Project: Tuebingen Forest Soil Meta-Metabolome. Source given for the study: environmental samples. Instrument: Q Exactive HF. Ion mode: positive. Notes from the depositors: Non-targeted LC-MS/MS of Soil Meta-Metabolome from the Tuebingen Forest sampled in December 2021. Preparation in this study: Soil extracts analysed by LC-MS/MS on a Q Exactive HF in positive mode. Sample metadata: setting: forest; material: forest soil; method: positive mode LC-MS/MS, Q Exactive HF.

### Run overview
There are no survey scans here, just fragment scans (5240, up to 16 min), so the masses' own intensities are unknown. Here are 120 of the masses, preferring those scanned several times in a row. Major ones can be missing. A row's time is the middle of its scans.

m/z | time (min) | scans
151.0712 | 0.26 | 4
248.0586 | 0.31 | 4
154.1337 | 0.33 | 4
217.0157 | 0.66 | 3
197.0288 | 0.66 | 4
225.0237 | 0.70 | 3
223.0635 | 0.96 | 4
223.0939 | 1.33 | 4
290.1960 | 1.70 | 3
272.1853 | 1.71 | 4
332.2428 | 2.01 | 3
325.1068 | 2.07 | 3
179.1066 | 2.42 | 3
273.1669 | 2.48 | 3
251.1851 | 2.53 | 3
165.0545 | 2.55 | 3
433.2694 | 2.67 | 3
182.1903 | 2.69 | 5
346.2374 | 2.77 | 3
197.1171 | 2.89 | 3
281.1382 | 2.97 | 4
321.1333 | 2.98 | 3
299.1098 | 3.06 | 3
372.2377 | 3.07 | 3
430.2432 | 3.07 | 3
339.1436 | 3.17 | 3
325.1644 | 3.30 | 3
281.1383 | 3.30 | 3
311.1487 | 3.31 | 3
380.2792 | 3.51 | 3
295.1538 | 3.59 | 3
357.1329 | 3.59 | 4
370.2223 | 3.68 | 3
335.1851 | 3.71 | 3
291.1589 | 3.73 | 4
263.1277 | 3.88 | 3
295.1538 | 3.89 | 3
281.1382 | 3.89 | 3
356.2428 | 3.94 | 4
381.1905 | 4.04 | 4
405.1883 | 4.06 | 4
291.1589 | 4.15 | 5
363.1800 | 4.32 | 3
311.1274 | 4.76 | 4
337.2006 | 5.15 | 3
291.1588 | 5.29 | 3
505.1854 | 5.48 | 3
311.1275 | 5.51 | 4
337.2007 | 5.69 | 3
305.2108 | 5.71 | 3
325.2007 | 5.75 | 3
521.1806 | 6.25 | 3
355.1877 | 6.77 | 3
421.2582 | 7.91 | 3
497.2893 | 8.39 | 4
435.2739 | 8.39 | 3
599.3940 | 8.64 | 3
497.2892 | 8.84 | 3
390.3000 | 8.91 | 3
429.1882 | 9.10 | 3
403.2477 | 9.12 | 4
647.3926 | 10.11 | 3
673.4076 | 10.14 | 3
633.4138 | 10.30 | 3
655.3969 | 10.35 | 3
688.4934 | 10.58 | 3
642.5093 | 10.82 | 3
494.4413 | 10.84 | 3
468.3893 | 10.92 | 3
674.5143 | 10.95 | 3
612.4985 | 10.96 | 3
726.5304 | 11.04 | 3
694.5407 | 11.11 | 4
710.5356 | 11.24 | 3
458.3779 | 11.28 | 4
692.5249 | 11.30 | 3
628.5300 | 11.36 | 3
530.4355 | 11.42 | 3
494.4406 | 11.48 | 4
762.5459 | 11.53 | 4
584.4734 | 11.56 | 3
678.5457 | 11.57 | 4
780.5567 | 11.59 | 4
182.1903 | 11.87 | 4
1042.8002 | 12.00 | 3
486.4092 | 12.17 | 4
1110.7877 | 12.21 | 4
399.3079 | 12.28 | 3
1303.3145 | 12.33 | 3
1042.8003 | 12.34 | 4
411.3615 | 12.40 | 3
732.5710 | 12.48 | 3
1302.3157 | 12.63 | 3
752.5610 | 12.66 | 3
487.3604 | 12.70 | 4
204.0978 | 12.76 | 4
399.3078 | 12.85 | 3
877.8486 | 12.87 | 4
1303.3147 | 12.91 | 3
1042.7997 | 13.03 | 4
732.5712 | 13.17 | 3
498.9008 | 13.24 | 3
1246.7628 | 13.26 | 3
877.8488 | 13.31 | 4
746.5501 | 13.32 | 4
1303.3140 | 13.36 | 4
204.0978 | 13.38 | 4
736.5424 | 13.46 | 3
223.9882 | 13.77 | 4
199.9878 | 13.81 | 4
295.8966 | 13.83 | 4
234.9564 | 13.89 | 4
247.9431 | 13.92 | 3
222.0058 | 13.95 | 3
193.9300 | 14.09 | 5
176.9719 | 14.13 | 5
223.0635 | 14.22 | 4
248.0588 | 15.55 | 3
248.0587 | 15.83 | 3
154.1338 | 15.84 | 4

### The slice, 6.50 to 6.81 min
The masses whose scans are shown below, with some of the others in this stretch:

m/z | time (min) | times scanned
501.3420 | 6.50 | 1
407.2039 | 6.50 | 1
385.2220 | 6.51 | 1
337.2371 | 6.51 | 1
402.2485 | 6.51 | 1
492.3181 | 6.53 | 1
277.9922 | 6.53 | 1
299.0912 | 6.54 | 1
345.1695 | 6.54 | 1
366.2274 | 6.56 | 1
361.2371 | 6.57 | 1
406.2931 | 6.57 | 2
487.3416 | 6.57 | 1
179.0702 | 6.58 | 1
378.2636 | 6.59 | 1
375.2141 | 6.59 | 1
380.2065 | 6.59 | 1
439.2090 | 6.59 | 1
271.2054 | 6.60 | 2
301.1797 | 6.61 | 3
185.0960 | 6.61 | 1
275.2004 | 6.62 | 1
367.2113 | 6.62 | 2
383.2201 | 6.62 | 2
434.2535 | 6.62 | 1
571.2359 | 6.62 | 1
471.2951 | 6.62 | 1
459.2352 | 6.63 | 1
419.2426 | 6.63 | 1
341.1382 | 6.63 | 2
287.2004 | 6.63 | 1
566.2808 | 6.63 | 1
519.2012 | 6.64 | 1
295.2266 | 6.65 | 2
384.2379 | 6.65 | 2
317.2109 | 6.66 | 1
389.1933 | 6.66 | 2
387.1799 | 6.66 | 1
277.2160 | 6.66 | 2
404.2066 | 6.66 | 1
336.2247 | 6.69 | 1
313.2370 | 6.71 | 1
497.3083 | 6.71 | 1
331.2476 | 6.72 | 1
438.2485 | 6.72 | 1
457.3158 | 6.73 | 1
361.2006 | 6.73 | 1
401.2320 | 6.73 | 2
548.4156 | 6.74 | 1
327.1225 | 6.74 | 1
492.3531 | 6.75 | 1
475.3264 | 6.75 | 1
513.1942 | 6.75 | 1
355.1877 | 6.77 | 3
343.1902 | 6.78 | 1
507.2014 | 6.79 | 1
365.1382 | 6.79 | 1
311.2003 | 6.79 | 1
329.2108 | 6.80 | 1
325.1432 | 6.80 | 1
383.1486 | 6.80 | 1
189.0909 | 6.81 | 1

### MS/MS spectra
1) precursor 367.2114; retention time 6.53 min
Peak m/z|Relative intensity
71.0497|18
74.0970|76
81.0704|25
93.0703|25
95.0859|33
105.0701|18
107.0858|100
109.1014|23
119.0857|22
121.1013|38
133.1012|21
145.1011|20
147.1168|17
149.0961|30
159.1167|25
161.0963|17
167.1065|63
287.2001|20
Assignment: C20H31O6+; most likely C20H30O6 as [M+H]+. No structure assigned.
Assigned peaks: 71.0497: C4H7O+ | 81.0704: C6H9+ | 93.0703: C7H9+ | 95.0859: C7H11+ | 105.0701: C8H9+ | 107.0858: C8H11+ | 109.1014: C8H13+ | 119.0857: C9H11+ | 161.0963: C11H13O+ | 167.1065: C10H15O2+ | 287.2001: C19H27O2+ (loss of CH4O4)

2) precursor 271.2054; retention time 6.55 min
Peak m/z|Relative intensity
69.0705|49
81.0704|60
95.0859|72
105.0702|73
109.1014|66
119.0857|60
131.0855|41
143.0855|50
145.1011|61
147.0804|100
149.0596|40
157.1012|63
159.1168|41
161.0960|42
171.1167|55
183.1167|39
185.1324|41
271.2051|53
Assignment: The ion is C19H27O+.
Assigned peaks: 69.0705: C5H9+ | 81.0704: C6H9+ | 95.0859: C7H11+ | 105.0702: C8H9+ | 109.1014: C8H13+ | 119.0857: C9H11+ | 143.0855: C11H11+ | 161.0960: C11H13O+ | 183.1167: C14H15+ (loss of C5H12O) | 185.1324: C14H17+ (loss of C5H10O) | 271.2051: C19H27O+ (precursor)

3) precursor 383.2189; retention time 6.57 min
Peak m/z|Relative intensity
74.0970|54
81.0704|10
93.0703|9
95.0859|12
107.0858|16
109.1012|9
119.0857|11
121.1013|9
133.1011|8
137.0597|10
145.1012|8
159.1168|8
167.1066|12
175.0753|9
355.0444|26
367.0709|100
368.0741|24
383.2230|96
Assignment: Low-mass fragments fit 119.0857 C9H11+, 109.1012 C8H13+, 107.0858 C8H11+, 95.0859 C7H11+, 93.0703 C7H9+, 81.0704 C6H9+, 74.0970 C4H12N+. Formula: undetermined. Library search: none.

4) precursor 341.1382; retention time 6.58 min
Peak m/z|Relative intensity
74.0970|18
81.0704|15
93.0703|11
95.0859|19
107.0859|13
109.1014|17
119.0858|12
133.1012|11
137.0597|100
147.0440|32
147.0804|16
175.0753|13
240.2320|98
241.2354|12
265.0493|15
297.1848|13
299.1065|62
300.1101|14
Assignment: The ion is C20H21O5+.
Assigned peaks: 81.0704: C6H9+ | 93.0703: C7H9+ | 95.0859: C7H11+ | 107.0859: C8H11+ | 109.1014: C8H13+ | 119.0858: C9H11+ | 137.0597: C8H9O2+ | 147.0440: C9H7O2+ | 175.0753: C11H11O2+

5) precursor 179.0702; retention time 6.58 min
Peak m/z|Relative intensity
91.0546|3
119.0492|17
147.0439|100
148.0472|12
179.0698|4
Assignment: The ion is C10H11O3+.
Assigned peaks: 119.0492: C8H7O+ (loss of C2H4O2) | 147.0439: C9H7O2+ (loss of CH4O) | 179.0698: C10H11O3+ (precursor)

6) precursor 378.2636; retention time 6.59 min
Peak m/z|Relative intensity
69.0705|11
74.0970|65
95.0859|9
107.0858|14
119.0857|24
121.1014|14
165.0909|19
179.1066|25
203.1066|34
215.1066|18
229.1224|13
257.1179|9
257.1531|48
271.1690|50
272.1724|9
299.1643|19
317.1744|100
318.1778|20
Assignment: Ion formula probably C22H36NO4+. Some main peaks are unassigned, so the spectrum may be mixed.

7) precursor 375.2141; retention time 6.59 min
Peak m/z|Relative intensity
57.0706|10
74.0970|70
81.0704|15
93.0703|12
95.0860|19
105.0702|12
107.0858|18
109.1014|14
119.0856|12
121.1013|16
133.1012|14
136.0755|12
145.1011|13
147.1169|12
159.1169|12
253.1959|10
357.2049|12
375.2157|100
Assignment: C20H32NaO5+; most likely C20H32O5 as [M+Na]+. No structure assigned.
Assigned peaks: 57.0706: C4H9+ | 81.0704: C6H9+ | 93.0703: C7H9+ | 95.0860: C7H11+ | 105.0702: C8H9+ | 107.0858: C8H11+ | 109.1014: C8H13+ | 119.0856: C9H11+ | 253.1959: C19H25+ | 357.2049: C20H30NaO4+ (loss of H2O) | 375.2157: C20H32NaO5+ (precursor)

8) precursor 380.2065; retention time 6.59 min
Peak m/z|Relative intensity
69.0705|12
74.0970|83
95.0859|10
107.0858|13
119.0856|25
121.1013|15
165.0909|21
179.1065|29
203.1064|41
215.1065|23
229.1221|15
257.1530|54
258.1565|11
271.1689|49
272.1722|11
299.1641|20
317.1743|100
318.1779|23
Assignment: The ion is C20H30NO6+.
Assigned peaks: 69.0705: C5H9+ | 95.0859: C7H11+ | 107.0858: C8H11+ | 119.0856: C9H11+ | 165.0909: C10H13O2+ | 179.1065: C11H15O2+ | 203.1064: C13H15O2+ | 215.1065: C14H15O2+ | 229.1221: C15H17O2+ | 257.1530: C17H21O2+ | 271.1689: C18H23O2+ | 299.1641: C19H23O3+ | 317.1743: C19H25O4+ (loss of CH5NO2)

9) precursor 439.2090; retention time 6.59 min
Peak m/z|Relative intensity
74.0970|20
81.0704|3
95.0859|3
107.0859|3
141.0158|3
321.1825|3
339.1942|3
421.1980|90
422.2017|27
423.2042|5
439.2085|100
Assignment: C24H32NaO6+; most likely C24H32O6 as [M+Na]+. No structure assigned.
Assigned peaks: 421.1980: C24H30NaO5+ (loss of H2O) | 439.2085: C24H32NaO6+ (precursor)

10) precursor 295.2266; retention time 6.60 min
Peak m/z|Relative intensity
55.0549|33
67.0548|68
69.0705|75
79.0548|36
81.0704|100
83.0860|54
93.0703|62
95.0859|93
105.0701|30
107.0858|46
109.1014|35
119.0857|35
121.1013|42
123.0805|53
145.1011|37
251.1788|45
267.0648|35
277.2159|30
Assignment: The ion is C18H31O3+.
Assigned peaks: 55.0549: C4H7+ | 67.0548: C5H7+ | 69.0705: C5H9+ | 79.0548: C6H7+ | 81.0704: C6H9+ | 83.0860: C6H11+ | 93.0703: C7H9+ | 95.0859: C7H11+ | 105.0701: C8H9+ | 107.0858: C8H11+ | 109.1014: C8H13+ | 119.0857: C9H11+ | 123.0805: C8H11O+ | 277.2159: C18H29O2+ (loss of H2O)

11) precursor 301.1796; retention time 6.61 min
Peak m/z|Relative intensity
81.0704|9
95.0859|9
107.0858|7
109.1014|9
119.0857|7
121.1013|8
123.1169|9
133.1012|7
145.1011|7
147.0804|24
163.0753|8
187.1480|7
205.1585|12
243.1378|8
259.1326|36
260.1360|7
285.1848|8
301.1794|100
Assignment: The ion is C19H25O3+.
Assigned peaks: 81.0704: C6H9+ | 95.0859: C7H11+ | 107.0858: C8H11+ | 109.1014: C8H13+ | 119.0857: C9H11+ | 123.1169: C9H15+ | 163.0753: C10H11O2+ | 187.1480: C14H19+ | 205.1585: C14H21O+ (loss of C5H4O2) | 243.1378: C16H19O2+ (loss of C3H6O) | 259.1326: C16H19O3+ (loss of C3H6) | 301.1794: C19H25O3+ (precursor)

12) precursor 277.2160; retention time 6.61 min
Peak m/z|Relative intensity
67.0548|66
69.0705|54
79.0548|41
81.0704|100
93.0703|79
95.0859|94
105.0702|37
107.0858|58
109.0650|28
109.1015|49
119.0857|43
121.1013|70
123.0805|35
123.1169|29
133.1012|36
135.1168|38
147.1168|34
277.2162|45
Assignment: The ion is C18H29O2+.
Assigned peaks: 67.0548: C5H7+ | 69.0705: C5H9+ | 79.0548: C6H7+ | 81.0704: C6H9+ | 93.0703: C7H9+ | 95.0859: C7H11+ | 105.0702: C8H9+ | 107.0858: C8H11+ | 109.0650: C7H9O+ | 109.1015: C8H13+ | 119.0857: C9H11+ | 123.0805: C8H11O+ | 123.1169: C9H15+ | 277.2162: C18H29O2+ (precursor)

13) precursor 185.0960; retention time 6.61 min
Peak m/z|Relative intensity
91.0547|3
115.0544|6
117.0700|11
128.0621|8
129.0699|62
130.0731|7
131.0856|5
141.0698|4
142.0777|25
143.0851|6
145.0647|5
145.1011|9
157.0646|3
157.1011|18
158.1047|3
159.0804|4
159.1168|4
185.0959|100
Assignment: The ion is C13H13O+.
Assigned peaks: 91.0547: C7H7+ (loss of C6H6O) | 115.0544: C9H7+ (loss of C4H6O) | 117.0700: C9H9+ (loss of C4H4O) | 128.0621: C10H8+• | 129.0699: C10H9+ (loss of C3H4O) | 141.0698: C11H9+ (loss of C2H4O) | 142.0777: C11H10+• | 143.0851: C11H11+ (loss of C2H2O) | 145.0647: C10H9O+ (loss of C3H4) | 157.0646: C11H9O+ (loss of C2H4) | 159.0804: C11H11O+ (loss of C2H2) | 185.0959: C13H13O+ (precursor)

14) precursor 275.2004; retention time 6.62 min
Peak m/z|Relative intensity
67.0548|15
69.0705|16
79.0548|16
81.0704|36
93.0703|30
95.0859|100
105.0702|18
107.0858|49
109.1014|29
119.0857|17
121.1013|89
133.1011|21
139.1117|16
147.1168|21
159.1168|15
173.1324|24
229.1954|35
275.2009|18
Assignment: The ion is C18H27O2+.
Assigned peaks: 67.0548: C5H7+ | 69.0705: C5H9+ | 79.0548: C6H7+ | 81.0704: C6H9+ | 93.0703: C7H9+ | 95.0859: C7H11+ | 105.0702: C8H9+ | 107.0858: C8H11+ | 109.1014: C8H13+ | 119.0857: C9H11+ | 139.1117: C9H15O+ | 229.1954: C17H25+ (loss of CH2O2) | 275.2009: C18H27O2+ (precursor)

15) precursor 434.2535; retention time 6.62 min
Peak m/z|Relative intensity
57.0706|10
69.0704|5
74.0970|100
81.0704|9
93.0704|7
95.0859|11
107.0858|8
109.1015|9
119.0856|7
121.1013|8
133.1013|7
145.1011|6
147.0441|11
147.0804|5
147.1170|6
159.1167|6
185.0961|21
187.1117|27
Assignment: Elutes with scan 9, and together they fit one molecule, C24H32O6, as [M+Na]+ there and [M+NH4]+ here. The ion is then C24H36NO6+.
Assigned peaks: 57.0706: C4H9+ | 69.0704: C5H9+ | 81.0704: C6H9+ | 93.0704: C7H9+ | 95.0859: C7H11+ | 107.0858: C8H11+ | 109.1015: C8H13+ | 119.0856: C9H11+ | 147.0441: C9H7O2+ | 185.0961: C13H13O+ | 187.1117: C13H15O+

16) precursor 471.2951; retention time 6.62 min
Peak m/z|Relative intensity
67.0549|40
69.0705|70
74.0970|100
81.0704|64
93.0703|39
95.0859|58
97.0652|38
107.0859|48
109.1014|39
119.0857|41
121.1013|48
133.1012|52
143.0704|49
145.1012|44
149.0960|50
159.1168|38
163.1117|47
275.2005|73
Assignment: Low-mass fragments fit 163.1117 C11H15O+, 143.0704 C7H11O3+, 119.0857 C9H11+, 109.1014 C8H13+, 107.0859 C8H11+, 97.0652 C6H9O+, 95.0859 C7H11+, 93.0703 C7H9+, 81.0704 C6H9+. Formula: undetermined. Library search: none.

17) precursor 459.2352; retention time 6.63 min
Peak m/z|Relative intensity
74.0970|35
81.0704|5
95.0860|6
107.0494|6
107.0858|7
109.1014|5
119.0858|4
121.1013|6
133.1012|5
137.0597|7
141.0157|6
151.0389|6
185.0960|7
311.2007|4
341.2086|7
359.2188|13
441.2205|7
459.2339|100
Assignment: Ion formula probably C24H36NaO7+. Another ion of the same compound would help confirm this.
Assigned peaks: 81.0704: C6H9+ | 95.0860: C7H11+ | 107.0494: C7H7O+ | 107.0858: C8H11+ | 109.1014: C8H13+ | 119.0858: C9H11+ | 137.0597: C8H9O2+ | 141.0157: C4H6NaO4+ | 151.0389: C8H7O3+ | 185.0960: C13H13O+ | 311.2007: C21H27O2+ | 341.2086: C20H30NaO3+ | 359.2188: C20H32NaO4+ | 459.2339: C24H36NaO7+ (precursor)

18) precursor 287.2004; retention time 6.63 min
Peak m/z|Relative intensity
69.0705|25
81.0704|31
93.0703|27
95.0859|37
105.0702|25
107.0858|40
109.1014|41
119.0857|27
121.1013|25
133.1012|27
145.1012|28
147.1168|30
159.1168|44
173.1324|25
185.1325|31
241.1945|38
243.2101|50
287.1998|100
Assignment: The ion is C19H27O2+.
Assigned peaks: 69.0705: C5H9+ | 81.0704: C6H9+ | 93.0703: C7H9+ | 95.0859: C7H11+ | 105.0702: C8H9+ | 107.0858: C8H11+ | 109.1014: C8H13+ | 119.0857: C9H11+ | 185.1325: C14H17+ | 241.1945: C18H25+ (loss of CH2O2) | 243.2101: C18H27+ (loss of CO2) | 287.1998: C19H27O2+ (precursor)

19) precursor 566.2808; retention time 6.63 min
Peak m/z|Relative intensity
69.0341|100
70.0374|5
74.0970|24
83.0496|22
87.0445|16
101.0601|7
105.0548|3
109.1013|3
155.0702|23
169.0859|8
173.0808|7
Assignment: The ion is C25H44NO13+.
Assigned peaks: 69.0341: C4H5O+ | 83.0496: C5H7O+ | 87.0445: C4H7O2+ | 101.0601: C5H9O2+ | 155.0702: C8H11O3+ | 169.0859: C9H13O3+ | 173.0808: C8H13O4+

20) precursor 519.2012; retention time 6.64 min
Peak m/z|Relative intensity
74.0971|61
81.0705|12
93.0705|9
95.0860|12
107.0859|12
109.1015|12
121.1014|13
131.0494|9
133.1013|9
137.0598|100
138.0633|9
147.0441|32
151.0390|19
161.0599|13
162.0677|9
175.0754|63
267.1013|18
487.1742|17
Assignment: Ion formula probably C30H31O8+.
Assigned peaks: 81.0705: C6H9+ | 93.0705: C7H9+ | 95.0860: C7H11+ | 107.0859: C8H11+ | 109.1015: C8H13+ | 131.0494: C9H7O+ | 137.0598: C8H9O2+ | 147.0441: C9H7O2+ | 151.0390: C8H7O3+ | 161.0599: C10H9O2+ | 175.0754: C11H11O2+ | 267.1013: C17H15O3+ | 487.1742: C29H27O7+ (loss of CH4O)

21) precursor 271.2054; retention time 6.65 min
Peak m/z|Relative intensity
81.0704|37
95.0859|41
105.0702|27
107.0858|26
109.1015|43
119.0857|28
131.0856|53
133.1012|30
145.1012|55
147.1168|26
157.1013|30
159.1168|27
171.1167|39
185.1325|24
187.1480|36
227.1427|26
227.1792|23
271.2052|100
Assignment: The ion is C19H27O+.
Assigned peaks: 81.0704: C6H9+ | 95.0859: C7H11+ | 105.0702: C8H9+ | 107.0858: C8H11+ | 109.1015: C8H13+ | 119.0857: C9H11+ | 185.1325: C14H17+ (loss of C5H10O) | 187.1480: C14H19+ (loss of C5H8O) | 227.1427: C16H19O+ (loss of C3H8) | 227.1792: C17H23+ (loss of C2H4O) | 271.2052: C19H27O+ (precursor)

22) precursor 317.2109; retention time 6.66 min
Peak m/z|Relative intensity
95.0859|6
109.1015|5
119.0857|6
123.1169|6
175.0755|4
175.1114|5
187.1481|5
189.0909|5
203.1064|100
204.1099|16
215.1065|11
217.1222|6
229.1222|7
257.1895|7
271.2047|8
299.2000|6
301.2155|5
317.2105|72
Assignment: The ion is C20H29O3+.
Assigned peaks: 95.0859: C7H11+ | 109.1015: C8H13+ | 119.0857: C9H11+ | 123.1169: C9H15+ | 175.0755: C11H11O2+ | 175.1114: C12H15O+ | 187.1481: C14H19+ | 189.0909: C12H13O2+ | 203.1064: C13H15O2+ | 215.1065: C14H15O2+ | 217.1222: C14H17O2+ | 229.1222: C15H17O2+ (loss of C5H12O) | 257.1895: C18H25O+ (loss of C2H4O2) | 299.2000: C20H27O2+ (loss of H2O) | 317.2105: C20H29O3+ (precursor)

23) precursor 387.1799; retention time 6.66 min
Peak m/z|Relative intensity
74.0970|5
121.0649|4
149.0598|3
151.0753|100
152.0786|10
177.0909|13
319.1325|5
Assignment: [M+H]+ of C22H26O6; best candidate, uncertain: Arctigenin methyl ether, COc1ccc(CC2COC(=O)C2Cc2ccc(OC)c(OC)c2)cc1OC.
Ranked candidates for C22H26O6 [M+H]+: Arctigenin methyl ether, COc1ccc(CC2COC(=O)C2Cc2ccc(OC)c(OC)c2)cc1OC (0.52) | something else (0.48)
Assigned peaks: 151.0753: C9H11O2+ | 177.0909: C11H13O2+ | 319.1325: C21H19O3+

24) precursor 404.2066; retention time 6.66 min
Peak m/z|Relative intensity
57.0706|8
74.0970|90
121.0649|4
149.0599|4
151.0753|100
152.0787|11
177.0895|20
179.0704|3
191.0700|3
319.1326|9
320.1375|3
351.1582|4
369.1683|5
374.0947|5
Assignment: Appears at about the same time as scan 23, and together they fit one molecule, C22H26O6, as [M+H]+ there and [M+NH4]+ here. That would make the ion C22H30NO6+.
Assigned peaks: 57.0706: C4H9+ | 121.0649: C8H9O+ | 149.0599: C9H9O2+ | 151.0753: C9H11O2+ | 319.1326: C21H19O3+

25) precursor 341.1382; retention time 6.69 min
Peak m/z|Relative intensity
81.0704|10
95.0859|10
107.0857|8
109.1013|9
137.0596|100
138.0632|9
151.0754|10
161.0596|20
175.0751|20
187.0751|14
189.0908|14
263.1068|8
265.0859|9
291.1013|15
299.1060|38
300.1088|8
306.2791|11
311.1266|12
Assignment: The ion is C20H21O5+.
Assigned peaks: 81.0704: C6H9+ | 95.0859: C7H11+ | 107.0857: C8H11+ | 109.1013: C8H13+ | 137.0596: C8H9O2+ | 151.0754: C9H11O2+ | 161.0596: C10H9O2+ | 175.0751: C11H11O2+ | 187.0751: C12H11O2+ | 189.0908: C12H13O2+ | 263.1068: C18H15O2+ (loss of C2H6O3) | 265.0859: C17H13O3+ (loss of C3H8O2) | 291.1013: C19H15O3+

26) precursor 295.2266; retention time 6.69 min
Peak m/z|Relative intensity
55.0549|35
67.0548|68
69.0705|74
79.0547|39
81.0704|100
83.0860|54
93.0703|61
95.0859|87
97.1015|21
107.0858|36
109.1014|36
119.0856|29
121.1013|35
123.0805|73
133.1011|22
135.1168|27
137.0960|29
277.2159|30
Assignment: The ion is C18H31O3+.
Assigned peaks: 55.0549: C4H7+ | 67.0548: C5H7+ | 69.0705: C5H9+ | 79.0547: C6H7+ | 81.0704: C6H9+ | 83.0860: C6H11+ | 93.0703: C7H9+ | 95.0859: C7H11+ | 97.1015: C7H13+ | 107.0858: C8H11+ | 109.1014: C8H13+ | 119.0856: C9H11+ | 123.0805: C8H11O+ | 137.0960: C9H13O+ | 277.2159: C18H29O2+ (loss of H2O)

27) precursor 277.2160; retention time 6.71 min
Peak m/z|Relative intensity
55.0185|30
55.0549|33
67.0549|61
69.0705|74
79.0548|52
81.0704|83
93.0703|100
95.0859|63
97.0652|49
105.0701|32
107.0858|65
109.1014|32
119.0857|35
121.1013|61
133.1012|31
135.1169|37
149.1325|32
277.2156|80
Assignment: The ion is C18H29O2+.
Assigned peaks: 55.0185: C3H3O+ | 55.0549: C4H7+ | 67.0549: C5H7+ | 69.0705: C5H9+ | 79.0548: C6H7+ | 81.0704: C6H9+ | 93.0703: C7H9+ | 95.0859: C7H11+ | 97.0652: C6H9O+ | 105.0701: C8H9+ | 107.0858: C8H11+ | 109.1014: C8H13+ | 119.0857: C9H11+ | 149.1325: C11H17+ | 277.2156: C18H29O2+ (precursor)

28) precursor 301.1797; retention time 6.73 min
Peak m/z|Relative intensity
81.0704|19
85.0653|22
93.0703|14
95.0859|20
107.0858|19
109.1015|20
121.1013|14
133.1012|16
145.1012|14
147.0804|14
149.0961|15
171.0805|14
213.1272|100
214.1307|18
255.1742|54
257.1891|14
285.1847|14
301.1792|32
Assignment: The ion is C19H25O3+.
Assigned peaks: 81.0704: C6H9+ | 85.0653: C5H9O+ | 93.0703: C7H9+ | 95.0859: C7H11+ | 107.0858: C8H11+ | 109.1015: C8H13+ | 171.0805: C12H11O+ | 213.1272: C15H17O+ (loss of C4H8O2) | 255.1742: C18H23O+ (loss of CH2O2) | 301.1792: C19H25O3+ (precursor)

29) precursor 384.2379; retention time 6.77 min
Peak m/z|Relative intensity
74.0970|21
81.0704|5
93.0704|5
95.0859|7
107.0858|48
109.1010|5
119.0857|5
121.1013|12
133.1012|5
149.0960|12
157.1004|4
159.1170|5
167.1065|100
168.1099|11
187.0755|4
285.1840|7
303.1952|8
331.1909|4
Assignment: The ion is C20H34NO6+.
Assigned peaks: 81.0704: C6H9+ | 93.0704: C7H9+ | 95.0859: C7H11+ | 107.0858: C8H11+ | 109.1010: C8H13+ | 119.0857: C9H11+ | 167.1065: C10H15O2+ | 187.0755: C12H11O2+ | 303.1952: C19H27O3+

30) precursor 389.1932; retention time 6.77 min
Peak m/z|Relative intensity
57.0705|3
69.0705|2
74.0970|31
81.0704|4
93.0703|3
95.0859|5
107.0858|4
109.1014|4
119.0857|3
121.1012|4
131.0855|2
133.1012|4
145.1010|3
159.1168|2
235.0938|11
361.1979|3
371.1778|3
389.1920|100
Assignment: C20H30NaO6+; most likely C20H30O6 as [M+Na]+. No structure assigned.
Assigned peaks: 57.0705: C4H9+ | 69.0705: C5H9+ | 81.0704: C6H9+ | 93.0703: C7H9+ | 95.0859: C7H11+ | 107.0858: C8H11+ | 109.1014: C8H13+ | 119.0857: C9H11+ | 235.0938: C11H16NaO4+ | 361.1979: C19H30NaO5+ (loss of CO) | 389.1920: C20H30NaO6+ (precursor)

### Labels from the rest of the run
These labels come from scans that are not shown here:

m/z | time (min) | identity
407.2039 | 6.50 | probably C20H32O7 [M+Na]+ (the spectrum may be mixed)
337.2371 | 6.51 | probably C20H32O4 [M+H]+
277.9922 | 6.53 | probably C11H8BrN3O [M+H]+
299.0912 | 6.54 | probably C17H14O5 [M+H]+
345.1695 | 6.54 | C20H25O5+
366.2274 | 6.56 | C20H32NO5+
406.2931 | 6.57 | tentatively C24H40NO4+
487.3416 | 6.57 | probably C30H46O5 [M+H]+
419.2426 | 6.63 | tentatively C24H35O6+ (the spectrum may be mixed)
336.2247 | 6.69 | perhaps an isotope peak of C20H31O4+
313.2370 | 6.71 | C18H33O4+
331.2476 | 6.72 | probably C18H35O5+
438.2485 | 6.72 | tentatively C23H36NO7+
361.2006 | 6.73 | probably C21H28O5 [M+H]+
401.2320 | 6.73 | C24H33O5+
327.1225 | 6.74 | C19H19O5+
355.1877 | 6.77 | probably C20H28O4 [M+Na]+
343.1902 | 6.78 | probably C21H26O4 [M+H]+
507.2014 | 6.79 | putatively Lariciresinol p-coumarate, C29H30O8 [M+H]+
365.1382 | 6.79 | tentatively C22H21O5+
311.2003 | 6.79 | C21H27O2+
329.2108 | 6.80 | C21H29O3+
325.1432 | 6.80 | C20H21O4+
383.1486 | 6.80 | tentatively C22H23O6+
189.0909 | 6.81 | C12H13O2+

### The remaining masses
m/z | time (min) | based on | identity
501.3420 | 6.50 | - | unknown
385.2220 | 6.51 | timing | probably [M+H]+ of the molecule that gives 407.2039 (C20H32O7)
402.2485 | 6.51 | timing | probably [M+NH4]+ of the molecule that gives 407.2039 (C20H32O7)
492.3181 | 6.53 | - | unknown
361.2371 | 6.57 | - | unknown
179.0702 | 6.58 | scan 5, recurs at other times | C10H11O3+ (perhaps background, or a peak's tail)
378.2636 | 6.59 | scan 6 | tentatively C22H36NO4+ (the spectrum may be mixed)
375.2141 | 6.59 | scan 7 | probably C20H32O5 [M+Na]+
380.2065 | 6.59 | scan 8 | C20H30NO6+
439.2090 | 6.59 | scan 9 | probably C24H32O6 [M+Na]+
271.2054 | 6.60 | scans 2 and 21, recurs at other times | C19H27O+ (perhaps background, or a peak's tail)
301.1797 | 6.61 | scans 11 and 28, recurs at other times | C19H25O3+ (perhaps background, or a peak's tail)
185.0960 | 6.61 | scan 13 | C13H13O+
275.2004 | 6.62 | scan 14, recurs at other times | C18H27O2+ (perhaps background, or a peak's tail)
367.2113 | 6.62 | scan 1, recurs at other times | probably C20H30O6 [M+H]+ (perhaps background, or a peak's tail)
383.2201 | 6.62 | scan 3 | unknown
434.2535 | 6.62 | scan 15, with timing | probably [M+NH4]+ of the molecule that gives 439.2090 (C24H32O6)
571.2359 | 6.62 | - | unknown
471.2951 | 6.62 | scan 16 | unknown
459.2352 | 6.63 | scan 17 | tentatively C24H36NaO7+
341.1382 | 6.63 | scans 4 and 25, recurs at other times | C20H21O5+ (perhaps background, or a peak's tail)
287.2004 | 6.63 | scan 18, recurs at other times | C19H27O2+ (perhaps background, or a peak's tail)
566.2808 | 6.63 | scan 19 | C25H44NO13+
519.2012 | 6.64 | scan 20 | tentatively C30H31O8+
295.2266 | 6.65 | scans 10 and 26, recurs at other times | C18H31O3+ (perhaps background, or a peak's tail)
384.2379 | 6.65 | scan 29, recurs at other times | C20H34NO6+ (perhaps background, or a peak's tail)
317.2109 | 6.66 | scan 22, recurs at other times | C20H29O3+ (perhaps background, or a peak's tail)
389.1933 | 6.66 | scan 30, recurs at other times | probably C20H30O6 [M+Na]+ (perhaps background, or a peak's tail)
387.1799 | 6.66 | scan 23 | tentatively Arctigenin methyl ether, C22H26O6 [M+H]+
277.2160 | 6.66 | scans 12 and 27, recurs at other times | C18H29O2+ (perhaps background, or a peak's tail)
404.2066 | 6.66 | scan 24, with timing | probably [M+NH4]+ of the molecule that gives 387.1799 (tentatively Arctigenin methyl ether)
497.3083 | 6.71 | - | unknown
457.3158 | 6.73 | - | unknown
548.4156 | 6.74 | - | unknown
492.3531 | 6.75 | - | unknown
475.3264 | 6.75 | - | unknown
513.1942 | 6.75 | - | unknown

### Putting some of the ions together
- At 6.50 min, 3 masses probably come from one molecule, C20H32O7: 407.2039 [M+Na]+, 385.2220 [M+H]+ and 402.2485 [M+NH4]+.
- At 6.59 min, 2 masses probably come from one molecule, C24H32O6: 439.2090 [M+Na]+ and 434.2535 [M+NH4]+.
- At 6.66 min, 2 masses probably come from one molecule, tentatively Arctigenin methyl ether (C22H26O6): 387.1799 [M+H]+ and 404.2066 [M+NH4]+.